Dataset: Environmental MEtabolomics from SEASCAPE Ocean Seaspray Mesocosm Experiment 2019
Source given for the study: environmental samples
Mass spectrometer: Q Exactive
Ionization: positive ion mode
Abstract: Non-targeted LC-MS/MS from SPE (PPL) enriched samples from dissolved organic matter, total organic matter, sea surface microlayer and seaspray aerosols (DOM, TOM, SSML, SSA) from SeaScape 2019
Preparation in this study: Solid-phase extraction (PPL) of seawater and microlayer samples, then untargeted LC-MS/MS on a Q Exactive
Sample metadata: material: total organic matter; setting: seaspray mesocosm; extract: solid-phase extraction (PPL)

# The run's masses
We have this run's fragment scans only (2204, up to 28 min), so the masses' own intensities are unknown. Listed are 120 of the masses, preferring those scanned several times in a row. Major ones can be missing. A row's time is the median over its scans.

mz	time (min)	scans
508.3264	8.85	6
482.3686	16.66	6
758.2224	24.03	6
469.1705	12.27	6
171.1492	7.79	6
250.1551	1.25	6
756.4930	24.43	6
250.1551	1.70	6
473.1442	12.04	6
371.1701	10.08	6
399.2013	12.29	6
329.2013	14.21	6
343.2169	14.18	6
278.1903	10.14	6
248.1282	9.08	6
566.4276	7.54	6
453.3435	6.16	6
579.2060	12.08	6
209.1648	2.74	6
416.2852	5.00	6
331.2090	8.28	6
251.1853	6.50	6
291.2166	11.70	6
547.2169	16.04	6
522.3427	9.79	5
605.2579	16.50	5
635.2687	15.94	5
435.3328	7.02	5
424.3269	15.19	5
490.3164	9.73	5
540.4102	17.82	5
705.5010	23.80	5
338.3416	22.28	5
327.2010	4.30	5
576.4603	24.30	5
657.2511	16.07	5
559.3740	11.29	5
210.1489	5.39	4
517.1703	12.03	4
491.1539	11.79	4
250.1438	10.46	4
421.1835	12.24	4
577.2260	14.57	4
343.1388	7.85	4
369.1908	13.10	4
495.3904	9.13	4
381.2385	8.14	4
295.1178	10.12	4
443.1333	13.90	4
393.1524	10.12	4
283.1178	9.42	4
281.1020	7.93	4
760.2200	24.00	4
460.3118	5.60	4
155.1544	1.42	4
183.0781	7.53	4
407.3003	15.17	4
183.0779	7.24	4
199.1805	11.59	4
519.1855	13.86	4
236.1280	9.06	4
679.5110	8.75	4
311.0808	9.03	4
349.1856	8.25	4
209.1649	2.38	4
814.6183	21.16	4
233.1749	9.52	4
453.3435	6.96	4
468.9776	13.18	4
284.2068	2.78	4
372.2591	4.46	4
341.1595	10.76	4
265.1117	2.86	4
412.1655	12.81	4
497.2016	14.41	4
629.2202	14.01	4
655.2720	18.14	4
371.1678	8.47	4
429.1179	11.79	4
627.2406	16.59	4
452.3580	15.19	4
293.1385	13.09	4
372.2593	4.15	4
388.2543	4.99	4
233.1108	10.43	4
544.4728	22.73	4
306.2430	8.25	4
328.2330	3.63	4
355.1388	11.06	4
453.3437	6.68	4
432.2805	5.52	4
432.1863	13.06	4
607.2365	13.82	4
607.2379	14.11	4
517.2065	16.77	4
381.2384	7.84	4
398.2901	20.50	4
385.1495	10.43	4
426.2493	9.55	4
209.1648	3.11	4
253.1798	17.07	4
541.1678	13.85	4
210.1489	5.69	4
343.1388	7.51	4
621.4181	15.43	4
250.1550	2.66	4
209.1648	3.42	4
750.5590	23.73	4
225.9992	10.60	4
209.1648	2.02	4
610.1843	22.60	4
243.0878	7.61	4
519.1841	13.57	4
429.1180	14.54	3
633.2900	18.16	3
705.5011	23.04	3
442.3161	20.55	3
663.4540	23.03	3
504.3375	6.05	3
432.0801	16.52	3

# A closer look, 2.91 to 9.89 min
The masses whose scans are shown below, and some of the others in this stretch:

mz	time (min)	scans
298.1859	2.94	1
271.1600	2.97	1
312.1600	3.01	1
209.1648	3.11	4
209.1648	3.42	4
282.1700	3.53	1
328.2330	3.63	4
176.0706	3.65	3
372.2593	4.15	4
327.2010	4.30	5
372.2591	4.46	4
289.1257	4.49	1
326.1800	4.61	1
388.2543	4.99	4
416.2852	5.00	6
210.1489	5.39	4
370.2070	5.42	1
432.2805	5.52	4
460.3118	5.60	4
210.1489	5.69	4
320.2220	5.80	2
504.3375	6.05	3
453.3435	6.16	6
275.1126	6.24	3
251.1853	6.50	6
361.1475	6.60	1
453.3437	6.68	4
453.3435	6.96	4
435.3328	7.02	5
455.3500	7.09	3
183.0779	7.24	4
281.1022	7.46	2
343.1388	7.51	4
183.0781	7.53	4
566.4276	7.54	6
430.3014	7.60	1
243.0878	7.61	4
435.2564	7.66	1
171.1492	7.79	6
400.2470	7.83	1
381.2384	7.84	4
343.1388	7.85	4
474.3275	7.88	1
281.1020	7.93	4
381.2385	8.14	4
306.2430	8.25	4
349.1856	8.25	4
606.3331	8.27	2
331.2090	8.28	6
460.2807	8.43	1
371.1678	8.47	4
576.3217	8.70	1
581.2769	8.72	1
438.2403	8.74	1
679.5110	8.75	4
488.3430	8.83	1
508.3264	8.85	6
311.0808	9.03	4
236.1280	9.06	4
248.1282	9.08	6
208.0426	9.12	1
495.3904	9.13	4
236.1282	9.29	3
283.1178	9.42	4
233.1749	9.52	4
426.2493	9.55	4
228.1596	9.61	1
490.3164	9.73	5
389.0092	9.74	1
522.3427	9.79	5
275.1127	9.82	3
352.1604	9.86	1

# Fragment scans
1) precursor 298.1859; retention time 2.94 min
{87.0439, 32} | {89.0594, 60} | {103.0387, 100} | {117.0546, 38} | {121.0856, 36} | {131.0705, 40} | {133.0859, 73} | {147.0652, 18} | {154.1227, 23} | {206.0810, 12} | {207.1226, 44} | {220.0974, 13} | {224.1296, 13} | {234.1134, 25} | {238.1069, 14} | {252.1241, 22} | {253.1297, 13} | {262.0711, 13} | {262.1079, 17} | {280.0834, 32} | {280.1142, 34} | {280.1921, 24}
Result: Ion formula C12H28NO7+; adduct and structure open. Confidence 0.96.
Peaks: 207.1226 = C9H19O5+; 154.1227 = C9H16NO+; 147.0652 = C6H11O4+; 133.0859 = C6H13O3+; 131.0705 = C6H11O3+; 121.0856 = C5H13O3+; 117.0546 = C5H9O3+; 103.0387 = C4H7O3+; 89.0594 = C4H9O2+; 87.0439 = C4H7O2+

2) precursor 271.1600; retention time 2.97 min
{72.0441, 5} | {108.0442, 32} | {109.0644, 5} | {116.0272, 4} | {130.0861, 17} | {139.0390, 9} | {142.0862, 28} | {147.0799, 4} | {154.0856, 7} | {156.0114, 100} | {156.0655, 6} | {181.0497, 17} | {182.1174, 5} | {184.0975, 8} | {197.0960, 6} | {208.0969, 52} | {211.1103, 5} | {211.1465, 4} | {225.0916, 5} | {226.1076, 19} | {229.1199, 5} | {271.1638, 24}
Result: Small ions: 108.0442 C6H6NO+.

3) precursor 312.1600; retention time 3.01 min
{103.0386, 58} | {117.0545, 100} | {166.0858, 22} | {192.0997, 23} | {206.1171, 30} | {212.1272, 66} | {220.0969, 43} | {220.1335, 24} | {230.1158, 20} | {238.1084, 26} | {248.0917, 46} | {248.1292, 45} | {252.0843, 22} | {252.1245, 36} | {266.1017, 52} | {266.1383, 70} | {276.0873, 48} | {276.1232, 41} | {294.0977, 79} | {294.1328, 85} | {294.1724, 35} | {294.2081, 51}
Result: Small ions: 117.0545 C5H9O3+, 103.0386 C4H7O3+.

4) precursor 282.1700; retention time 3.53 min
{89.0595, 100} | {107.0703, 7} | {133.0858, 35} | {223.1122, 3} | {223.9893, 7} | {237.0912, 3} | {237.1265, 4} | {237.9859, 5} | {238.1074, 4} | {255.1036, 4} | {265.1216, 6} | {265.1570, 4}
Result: Ion formula C15H24NO4+; adduct and structure open. Confidence 1.00.
Peaks: 107.0703 = C4H11O3+

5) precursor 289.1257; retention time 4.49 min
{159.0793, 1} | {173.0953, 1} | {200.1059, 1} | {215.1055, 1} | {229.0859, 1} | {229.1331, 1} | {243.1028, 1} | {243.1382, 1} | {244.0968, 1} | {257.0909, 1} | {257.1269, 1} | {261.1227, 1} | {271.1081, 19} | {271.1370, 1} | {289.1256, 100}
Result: Ion formula C11H22NaO7+; adduct and structure open. This ion alone may not settle the call.

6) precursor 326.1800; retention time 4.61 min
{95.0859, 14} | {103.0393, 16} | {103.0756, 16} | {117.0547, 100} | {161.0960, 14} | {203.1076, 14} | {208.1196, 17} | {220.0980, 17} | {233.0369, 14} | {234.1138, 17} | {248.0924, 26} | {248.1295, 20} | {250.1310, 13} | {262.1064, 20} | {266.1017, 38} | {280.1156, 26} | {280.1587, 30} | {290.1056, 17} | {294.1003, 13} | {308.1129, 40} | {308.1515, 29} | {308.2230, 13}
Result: Small ions: 117.0547 C5H9O3+, 103.0756 C5H11O2+, 103.0393 C4H7O3+, 95.0859 C7H11+.

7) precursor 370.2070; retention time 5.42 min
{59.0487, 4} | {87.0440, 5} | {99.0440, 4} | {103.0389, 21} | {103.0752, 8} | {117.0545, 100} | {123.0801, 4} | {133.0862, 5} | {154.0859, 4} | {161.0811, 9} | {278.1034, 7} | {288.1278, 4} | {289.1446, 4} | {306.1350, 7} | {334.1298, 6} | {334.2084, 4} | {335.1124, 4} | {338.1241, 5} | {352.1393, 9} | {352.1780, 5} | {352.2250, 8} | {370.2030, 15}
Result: Ion C15H32NO9+, likely [M+NH4]+ of C15H28O9; structure open. Confidence 0.95.
Chance of each structure for C15H28O9 [M+NH4]+: COC(=O)CCOCCOCCOCCOCCOCCC(=O)O: 17%; COC(=O)CCOCCOCCOCCOCCOCC(=O)OC: 9%; CCOC(=O)COCCOCCOCCOCCOCC(=O)OC (in silico): 8%; COC(=O)COCCOCCOCCOCCOCCOC(C)=O: 4%; something else: 62%
Peaks: 370.2030 = precursor; 161.0811 = C7H13O4+; 133.0862 = C6H13O3+; 117.0545 = C5H9O3+; 103.0752 = C5H11O2+; 103.0389 = C4H7O3+; 99.0440 = C5H7O2+; 87.0440 = C4H7O2+

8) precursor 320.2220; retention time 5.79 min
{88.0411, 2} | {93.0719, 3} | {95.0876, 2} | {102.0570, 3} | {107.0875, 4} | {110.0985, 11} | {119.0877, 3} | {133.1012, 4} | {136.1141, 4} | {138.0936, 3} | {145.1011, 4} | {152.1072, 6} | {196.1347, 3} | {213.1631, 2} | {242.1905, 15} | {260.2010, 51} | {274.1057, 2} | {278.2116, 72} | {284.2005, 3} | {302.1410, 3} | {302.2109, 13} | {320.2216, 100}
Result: Ion formula C19H30NO3+; adduct and structure open. Confidence 1.00.
Peaks: 320.2216 = precursor; 302.2109 = C19H28NO2+; 278.2116 = C17H28NO2+; 260.2010 = C17H26NO+; 242.1905 = C17H24N+; 152.1072 = C9H14NO+; 145.1011 = C11H13+; 133.1012 = C10H13+

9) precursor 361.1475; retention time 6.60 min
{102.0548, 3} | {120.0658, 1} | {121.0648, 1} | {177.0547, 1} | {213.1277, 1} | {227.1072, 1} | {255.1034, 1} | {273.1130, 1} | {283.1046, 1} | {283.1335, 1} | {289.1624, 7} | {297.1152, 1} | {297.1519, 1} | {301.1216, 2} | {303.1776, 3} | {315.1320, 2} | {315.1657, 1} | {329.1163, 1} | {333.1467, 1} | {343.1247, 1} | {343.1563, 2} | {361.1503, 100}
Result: Small ions: 121.0648 C8H9O+, 120.0658 C4H10NO3+, 102.0548 C4H8NO2+.

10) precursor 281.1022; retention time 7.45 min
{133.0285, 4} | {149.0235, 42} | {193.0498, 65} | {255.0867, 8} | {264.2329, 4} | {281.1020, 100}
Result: Ion formula probably C14H17O6+. Confidence 0.64.
Chance of each structure for C14H16O6 [M+H]+: O=C1OCCOCCOCCOC(=O)c2cccc1c2: 26%; O=C1OCCOCCOCCOC(=O)c2ccccc21 (in silico): 3%; something else: 71%
Peaks: 281.1020 = precursor; 255.0867 = C12H15O6+; 193.0498 = C10H9O4+; 149.0235 = C8H5O3+; 133.0285 = C8H5O2+

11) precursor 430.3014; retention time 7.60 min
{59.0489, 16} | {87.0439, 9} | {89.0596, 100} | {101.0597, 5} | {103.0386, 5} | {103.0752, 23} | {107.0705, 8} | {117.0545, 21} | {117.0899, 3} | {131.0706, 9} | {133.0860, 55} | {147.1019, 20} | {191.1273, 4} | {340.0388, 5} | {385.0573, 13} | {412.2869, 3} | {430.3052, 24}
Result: Ion C19H44NO9+, likely [M+NH4]+ of C19H40O9; structure open. Confidence 0.97.
Peaks: 430.3052 = precursor; 147.1019 = C7H15O3+; 133.0860 = C6H13O3+; 131.0706 = C6H11O3+; 117.0545 = C5H9O3+; 107.0705 = C4H11O3+; 103.0752 = C5H11O2+; 103.0386 = C4H7O3+; 101.0597 = C5H9O2+; 89.0596 = C4H9O2+; 87.0439 = C4H7O2+; 59.0489 = C3H7O+

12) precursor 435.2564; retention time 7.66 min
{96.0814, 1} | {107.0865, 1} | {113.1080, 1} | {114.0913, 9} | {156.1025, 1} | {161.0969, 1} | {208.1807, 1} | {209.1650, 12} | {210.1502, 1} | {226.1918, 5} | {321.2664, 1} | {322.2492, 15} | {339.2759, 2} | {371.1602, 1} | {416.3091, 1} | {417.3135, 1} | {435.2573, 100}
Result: Comes out with scan 11, and together they fit one molecule, C19H40O9, as [M+NH4]+ there and [M+Na]+ here. The ion is then C19H40NaO9+.

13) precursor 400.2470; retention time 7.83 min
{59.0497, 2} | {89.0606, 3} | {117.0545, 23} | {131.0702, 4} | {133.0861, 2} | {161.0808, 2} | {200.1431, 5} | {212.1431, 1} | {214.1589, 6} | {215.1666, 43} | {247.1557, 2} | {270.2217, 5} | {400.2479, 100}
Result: Ion formula probably C24H34NO4+. Confidence 0.77.
Peaks: 400.2479 = precursor; 270.2217 = C19H28N+; 215.1666 = C15H21N+•; 214.1589 = C15H20N+; 200.1431 = C14H18N+; 161.0808 = C7H13O4+; 131.0702 = C6H11O3+; 117.0545 = C5H9O3+; 59.0497 = C3H7O+

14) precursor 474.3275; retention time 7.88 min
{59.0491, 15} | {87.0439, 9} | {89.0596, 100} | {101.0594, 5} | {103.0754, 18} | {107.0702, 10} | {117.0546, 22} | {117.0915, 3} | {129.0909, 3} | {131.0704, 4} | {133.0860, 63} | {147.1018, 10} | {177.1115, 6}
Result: Ion C21H48NO10+, likely [M+NH4]+ of C21H44O10; structure open. Confidence 0.97.
Chance of each structure for C21H44O10 [M+NH4]+: CCOCCOCCOCCOCCOCCOCCOCCOCCOCCOC: 12%; something else: 88%
Peaks: 177.1115 = C8H17O4+; 147.1018 = C7H15O3+; 133.0860 = C6H13O3+; 131.0704 = C6H11O3+; 117.0546 = C5H9O3+; 107.0702 = C4H11O3+; 103.0754 = C5H11O2+; 101.0594 = C5H9O2+; 89.0596 = C4H9O2+; 87.0439 = C4H7O2+; 59.0491 = C3H7O+

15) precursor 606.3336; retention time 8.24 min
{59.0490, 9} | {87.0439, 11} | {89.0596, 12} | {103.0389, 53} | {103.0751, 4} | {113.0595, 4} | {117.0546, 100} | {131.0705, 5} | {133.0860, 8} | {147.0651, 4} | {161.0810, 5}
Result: Likely COC(=O)COCCOCCOCCOCCOCCOCCOCCOCCOCCOCCOCC(=O)O (C25H48O15, [M+NH4]+). Confidence 0.71.
Chance of each structure for C25H48O15 [M+NH4]+: COC(=O)COCCOCCOCCOCCOCCOCCOCCOCCOCCOCCOCC(=O)O: 71%; something else: 29%
Peaks: 161.0810 = C7H13O4+ (piece *CCOCCOCC(=O)OC); 133.0860 = C6H13O3+; 131.0705 = C6H11O3+; 117.0546 = C5H9O3+ (piece *CCOCC(=O)OC); 103.0389 = C4H7O3+; 89.0596 = C4H9O2+; 87.0439 = C4H7O2+; 59.0490 = C3H7O+

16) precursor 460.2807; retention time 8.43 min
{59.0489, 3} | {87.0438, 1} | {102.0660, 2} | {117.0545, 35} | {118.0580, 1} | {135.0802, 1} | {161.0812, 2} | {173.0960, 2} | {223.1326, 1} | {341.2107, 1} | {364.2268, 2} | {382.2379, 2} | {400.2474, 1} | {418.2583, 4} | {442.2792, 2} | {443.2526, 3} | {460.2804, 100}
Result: Ion formula C25H38N3O5+; adduct and structure open. Confidence 0.97.
Peaks: 460.2804 = precursor; 443.2526 = C25H35N2O5+; 418.2583 = C24H36NO5+; 382.2379 = C24H32NO3+; 364.2268 = C24H30NO2+; 223.1326 = C13H19O3+; 173.0960 = C12H13O+; 161.0812 = C7H13O4+; 117.0545 = C5H9O3+; 102.0660 = C3H8N3O+; 59.0489 = C3H7O+

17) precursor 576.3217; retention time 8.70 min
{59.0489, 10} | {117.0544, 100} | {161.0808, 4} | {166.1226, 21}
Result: Ion formula C24H50NO14+; adduct and structure open. Confidence 0.94. Class: Carboxylic acids and derivatives.
Peaks: 166.1226 = C10H16NO+; 161.0808 = C7H13O4+; 117.0544 = C5H9O3+; 59.0489 = C3H7O+

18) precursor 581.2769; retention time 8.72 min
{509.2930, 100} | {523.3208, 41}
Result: Tentatively COC(=O)COCCOCCOCCOCCOCCOCCOCCOCCOCCOCC(=O)OC (C24H46O14, [M+Na]+). This ion alone may not settle the call. Confidence 0.51.
Peaks: 509.2930 = C22H46NaO11+

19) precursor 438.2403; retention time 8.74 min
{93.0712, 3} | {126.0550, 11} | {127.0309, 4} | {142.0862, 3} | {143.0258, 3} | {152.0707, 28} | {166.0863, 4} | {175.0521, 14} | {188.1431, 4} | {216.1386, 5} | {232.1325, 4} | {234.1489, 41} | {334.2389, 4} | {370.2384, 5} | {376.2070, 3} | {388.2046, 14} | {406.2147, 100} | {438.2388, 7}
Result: Precursor loses CH4O to 406.2147. Small ions: 152.0707 C8H10NO2+, 126.0550 C6H8NO2+.

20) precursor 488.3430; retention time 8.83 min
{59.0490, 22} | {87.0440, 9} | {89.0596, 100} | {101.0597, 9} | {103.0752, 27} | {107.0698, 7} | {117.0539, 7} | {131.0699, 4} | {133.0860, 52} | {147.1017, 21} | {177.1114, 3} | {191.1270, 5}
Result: Ion C22H50NO10+, likely [M+NH4]+ of C22H46O10; structure open. Confidence 0.99.
Chance of each structure for C22H46O10 [M+NH4]+: CCCOCCOCCOCCOCCOCCOCCOCCOCCOCCOC: 28%; COCCOCCOCCOCCOCCOCCOCCOCCOCCOC(C)C: 11%; something else: 61%
Peaks: 191.1270 = C9H19O4+; 147.1017 = C7H15O3+; 133.0860 = C6H13O3+; 117.0539 = C5H9O3+; 107.0698 = C4H11O3+; 103.0752 = C5H11O2+; 101.0597 = C5H9O2+; 89.0596 = C4H9O2+; 87.0440 = C4H7O2+; 59.0490 = C3H7O+

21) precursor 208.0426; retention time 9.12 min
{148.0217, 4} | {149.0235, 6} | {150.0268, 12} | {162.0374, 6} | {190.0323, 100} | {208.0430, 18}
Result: Ion C10H10NO2S+, likely [M+H]+ of C10H9NO2S; structure open. Confidence 0.91.
Peaks: 208.0430 = precursor; 190.0323 = C10H8NOS+; 162.0374 = C9H8NS+

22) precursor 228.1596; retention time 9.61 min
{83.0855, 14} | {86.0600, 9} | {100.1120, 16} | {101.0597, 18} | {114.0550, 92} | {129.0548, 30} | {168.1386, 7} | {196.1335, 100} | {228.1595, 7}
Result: Ion C12H22NO3+, likely [M+H]+ of C12H21NO3; structure open. Confidence 0.99.
Chance of each structure for C12H21NO3 [M+H]+: COC(=O)CCCC(=O)NC1CCCCC1 (in silico): 16%; something else: 84%
Peaks: 228.1595 = precursor; 196.1335 = C11H18NO2+; 168.1386 = C10H18NO+; 129.0548 = C6H9O3+; 114.0550 = C5H8NO2+; 101.0597 = C5H9O2+; 100.1120 = C6H14N+; 86.0600 = C4H8NO+; 83.0855 = C6H11+

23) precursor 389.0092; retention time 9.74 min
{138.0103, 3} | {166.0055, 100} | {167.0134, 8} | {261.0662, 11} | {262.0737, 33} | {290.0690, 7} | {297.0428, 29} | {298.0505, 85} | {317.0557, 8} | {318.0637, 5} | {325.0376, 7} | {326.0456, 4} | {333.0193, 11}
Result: Ion C18H11Cl2N2O4+, likely [M+H]+ of C18H10Cl2N2O4; structure open. Confidence 0.95.
Peaks: 333.0193 = C16H11Cl2N2O2+; 325.0376 = C17H10ClN2O3+; 298.0505 = C16H11ClN2O2+•; 297.0428 = C16H10ClN2O2+; 262.0737 = C16H10N2O2+•; 261.0662 = C16H9N2O2+; 166.0055 = C8H5ClNO+

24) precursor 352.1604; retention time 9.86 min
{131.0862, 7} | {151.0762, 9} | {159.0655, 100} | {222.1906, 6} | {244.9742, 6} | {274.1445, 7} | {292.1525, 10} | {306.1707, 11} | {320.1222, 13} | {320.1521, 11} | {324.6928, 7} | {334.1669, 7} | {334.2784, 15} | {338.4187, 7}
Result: Ion C14H26NO9+, likely [M+NH4]+ of C14H22O9; structure open. Confidence 0.93.
Chance of each structure for C14H22O9 [M+NH4]+: [2-acetyloxy-3-(2,3-diacetyloxypropoxy)propyl] acetate, CC(=O)OCC(COCC(COC(C)=O)OC(C)=O)OC(C)=O: 17%; CC(=O)OCC(COC(C)=O)OC(COC(C)=O)COC(C)=O: 10%; CC(=O)OCC(COC(C)=O)OCC(COC(C)=O)OC(C)=O: 3%; something else: 70%
Peaks: 159.0655 = C7H11O4+; 151.0762 = C9H11O2+; 131.0862 = C10H11+

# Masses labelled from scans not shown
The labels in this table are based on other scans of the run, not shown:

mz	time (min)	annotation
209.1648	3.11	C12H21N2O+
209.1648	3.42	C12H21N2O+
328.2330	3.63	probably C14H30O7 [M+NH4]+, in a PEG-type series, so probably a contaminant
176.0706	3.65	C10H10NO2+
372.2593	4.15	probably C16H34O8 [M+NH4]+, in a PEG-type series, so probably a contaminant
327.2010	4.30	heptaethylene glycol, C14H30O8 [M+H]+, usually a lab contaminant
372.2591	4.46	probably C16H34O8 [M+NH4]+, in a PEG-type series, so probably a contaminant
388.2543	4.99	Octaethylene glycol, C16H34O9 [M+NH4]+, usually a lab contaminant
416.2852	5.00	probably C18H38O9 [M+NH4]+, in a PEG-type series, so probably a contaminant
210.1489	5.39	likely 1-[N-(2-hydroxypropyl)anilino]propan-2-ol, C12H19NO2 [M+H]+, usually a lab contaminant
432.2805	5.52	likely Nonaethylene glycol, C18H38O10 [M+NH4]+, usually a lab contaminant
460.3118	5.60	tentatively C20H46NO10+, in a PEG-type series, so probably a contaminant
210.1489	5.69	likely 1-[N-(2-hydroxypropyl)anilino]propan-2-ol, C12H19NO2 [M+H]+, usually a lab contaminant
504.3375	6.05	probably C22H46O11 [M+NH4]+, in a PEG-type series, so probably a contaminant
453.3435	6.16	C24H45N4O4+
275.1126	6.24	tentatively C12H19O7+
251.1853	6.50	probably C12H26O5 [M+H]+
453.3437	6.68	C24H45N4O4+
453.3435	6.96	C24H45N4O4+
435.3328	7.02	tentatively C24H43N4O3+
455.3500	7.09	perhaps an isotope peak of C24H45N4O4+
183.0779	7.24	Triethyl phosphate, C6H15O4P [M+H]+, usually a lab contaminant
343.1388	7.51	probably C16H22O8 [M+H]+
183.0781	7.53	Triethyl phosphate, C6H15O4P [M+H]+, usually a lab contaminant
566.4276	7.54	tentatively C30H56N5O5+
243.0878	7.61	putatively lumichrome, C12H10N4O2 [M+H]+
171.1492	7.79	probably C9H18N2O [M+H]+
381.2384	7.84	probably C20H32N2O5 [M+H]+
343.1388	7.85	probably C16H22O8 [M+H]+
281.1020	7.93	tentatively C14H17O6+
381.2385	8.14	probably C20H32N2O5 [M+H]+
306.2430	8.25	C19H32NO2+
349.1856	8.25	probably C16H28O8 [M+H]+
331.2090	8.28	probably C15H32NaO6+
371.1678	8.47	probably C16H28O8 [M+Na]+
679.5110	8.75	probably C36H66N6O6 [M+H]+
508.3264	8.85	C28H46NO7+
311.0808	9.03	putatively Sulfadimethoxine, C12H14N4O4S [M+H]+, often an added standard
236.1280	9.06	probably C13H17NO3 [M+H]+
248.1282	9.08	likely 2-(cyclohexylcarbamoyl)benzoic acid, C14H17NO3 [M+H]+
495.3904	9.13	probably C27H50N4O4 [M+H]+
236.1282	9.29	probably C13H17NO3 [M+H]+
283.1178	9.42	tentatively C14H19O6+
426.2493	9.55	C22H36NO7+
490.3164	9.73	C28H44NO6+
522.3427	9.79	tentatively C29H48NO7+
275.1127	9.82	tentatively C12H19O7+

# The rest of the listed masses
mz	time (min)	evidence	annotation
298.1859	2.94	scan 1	C12H28NO7+, in a PEG-type series, so probably a contaminant
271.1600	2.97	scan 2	unknown
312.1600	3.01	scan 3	unknown
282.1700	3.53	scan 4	C15H24NO4+
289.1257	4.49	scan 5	probably C11H22NaO7+
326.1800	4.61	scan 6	unknown
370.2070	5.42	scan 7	probably C15H28O9 [M+NH4]+
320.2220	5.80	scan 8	C19H30NO3+
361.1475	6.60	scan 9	unknown
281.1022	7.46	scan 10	tentatively C14H17O6+
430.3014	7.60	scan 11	probably C19H40O9 [M+NH4]+
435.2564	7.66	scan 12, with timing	probably [M+Na]+ of the molecule that gives 430.3014 (C19H40O9)
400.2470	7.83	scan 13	tentatively C24H34NO4+
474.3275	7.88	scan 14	probably C21H44O10 [M+NH4]+
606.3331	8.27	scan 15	likely COC(=O)COCCOCCOCCOCCOCCOCCOCCOCCOCCOCCOCC(=O)O, C25H48O15 [M+NH4]+, usually a lab contaminant
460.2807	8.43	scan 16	C25H38N3O5+
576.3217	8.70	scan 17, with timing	probably [M+NH4]+ of the molecule that gives 581.2769 (tentatively COC(=O)COCCOCCOCCOCCOCCOCCOCCOCCOCCOCC(=O)OC), usually a lab contaminant
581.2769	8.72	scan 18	tentatively COC(=O)COCCOCCOCCOCCOCCOCCOCCOCCOCCOCC(=O)OC, C24H46O14 [M+Na]+, usually a lab contaminant
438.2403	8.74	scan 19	unknown
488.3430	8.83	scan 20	probably C22H46O10 [M+NH4]+
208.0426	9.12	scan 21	probably C10H9NO2S [M+H]+
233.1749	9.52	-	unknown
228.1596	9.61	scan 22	probably C12H21NO3 [M+H]+
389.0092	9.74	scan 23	probably C18H10Cl2N2O4 [M+H]+
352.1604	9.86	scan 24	probably C14H22O9 [M+NH4]+

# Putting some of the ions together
- At 7.60 min, 2 masses probably come from one molecule, C19H40O9: 430.3014 [M+NH4]+ and 435.2564 [M+Na]+.
- At 8.72 min, 2 masses probably come from one molecule, tentatively COC(=O)COCCOCCOCCOCCOCCOCCOCCOCCOCCOCC(=O)OC (C24H46O14), usually a lab contaminant: 581.2769 [M+Na]+ and 576.3217 [M+NH4]+.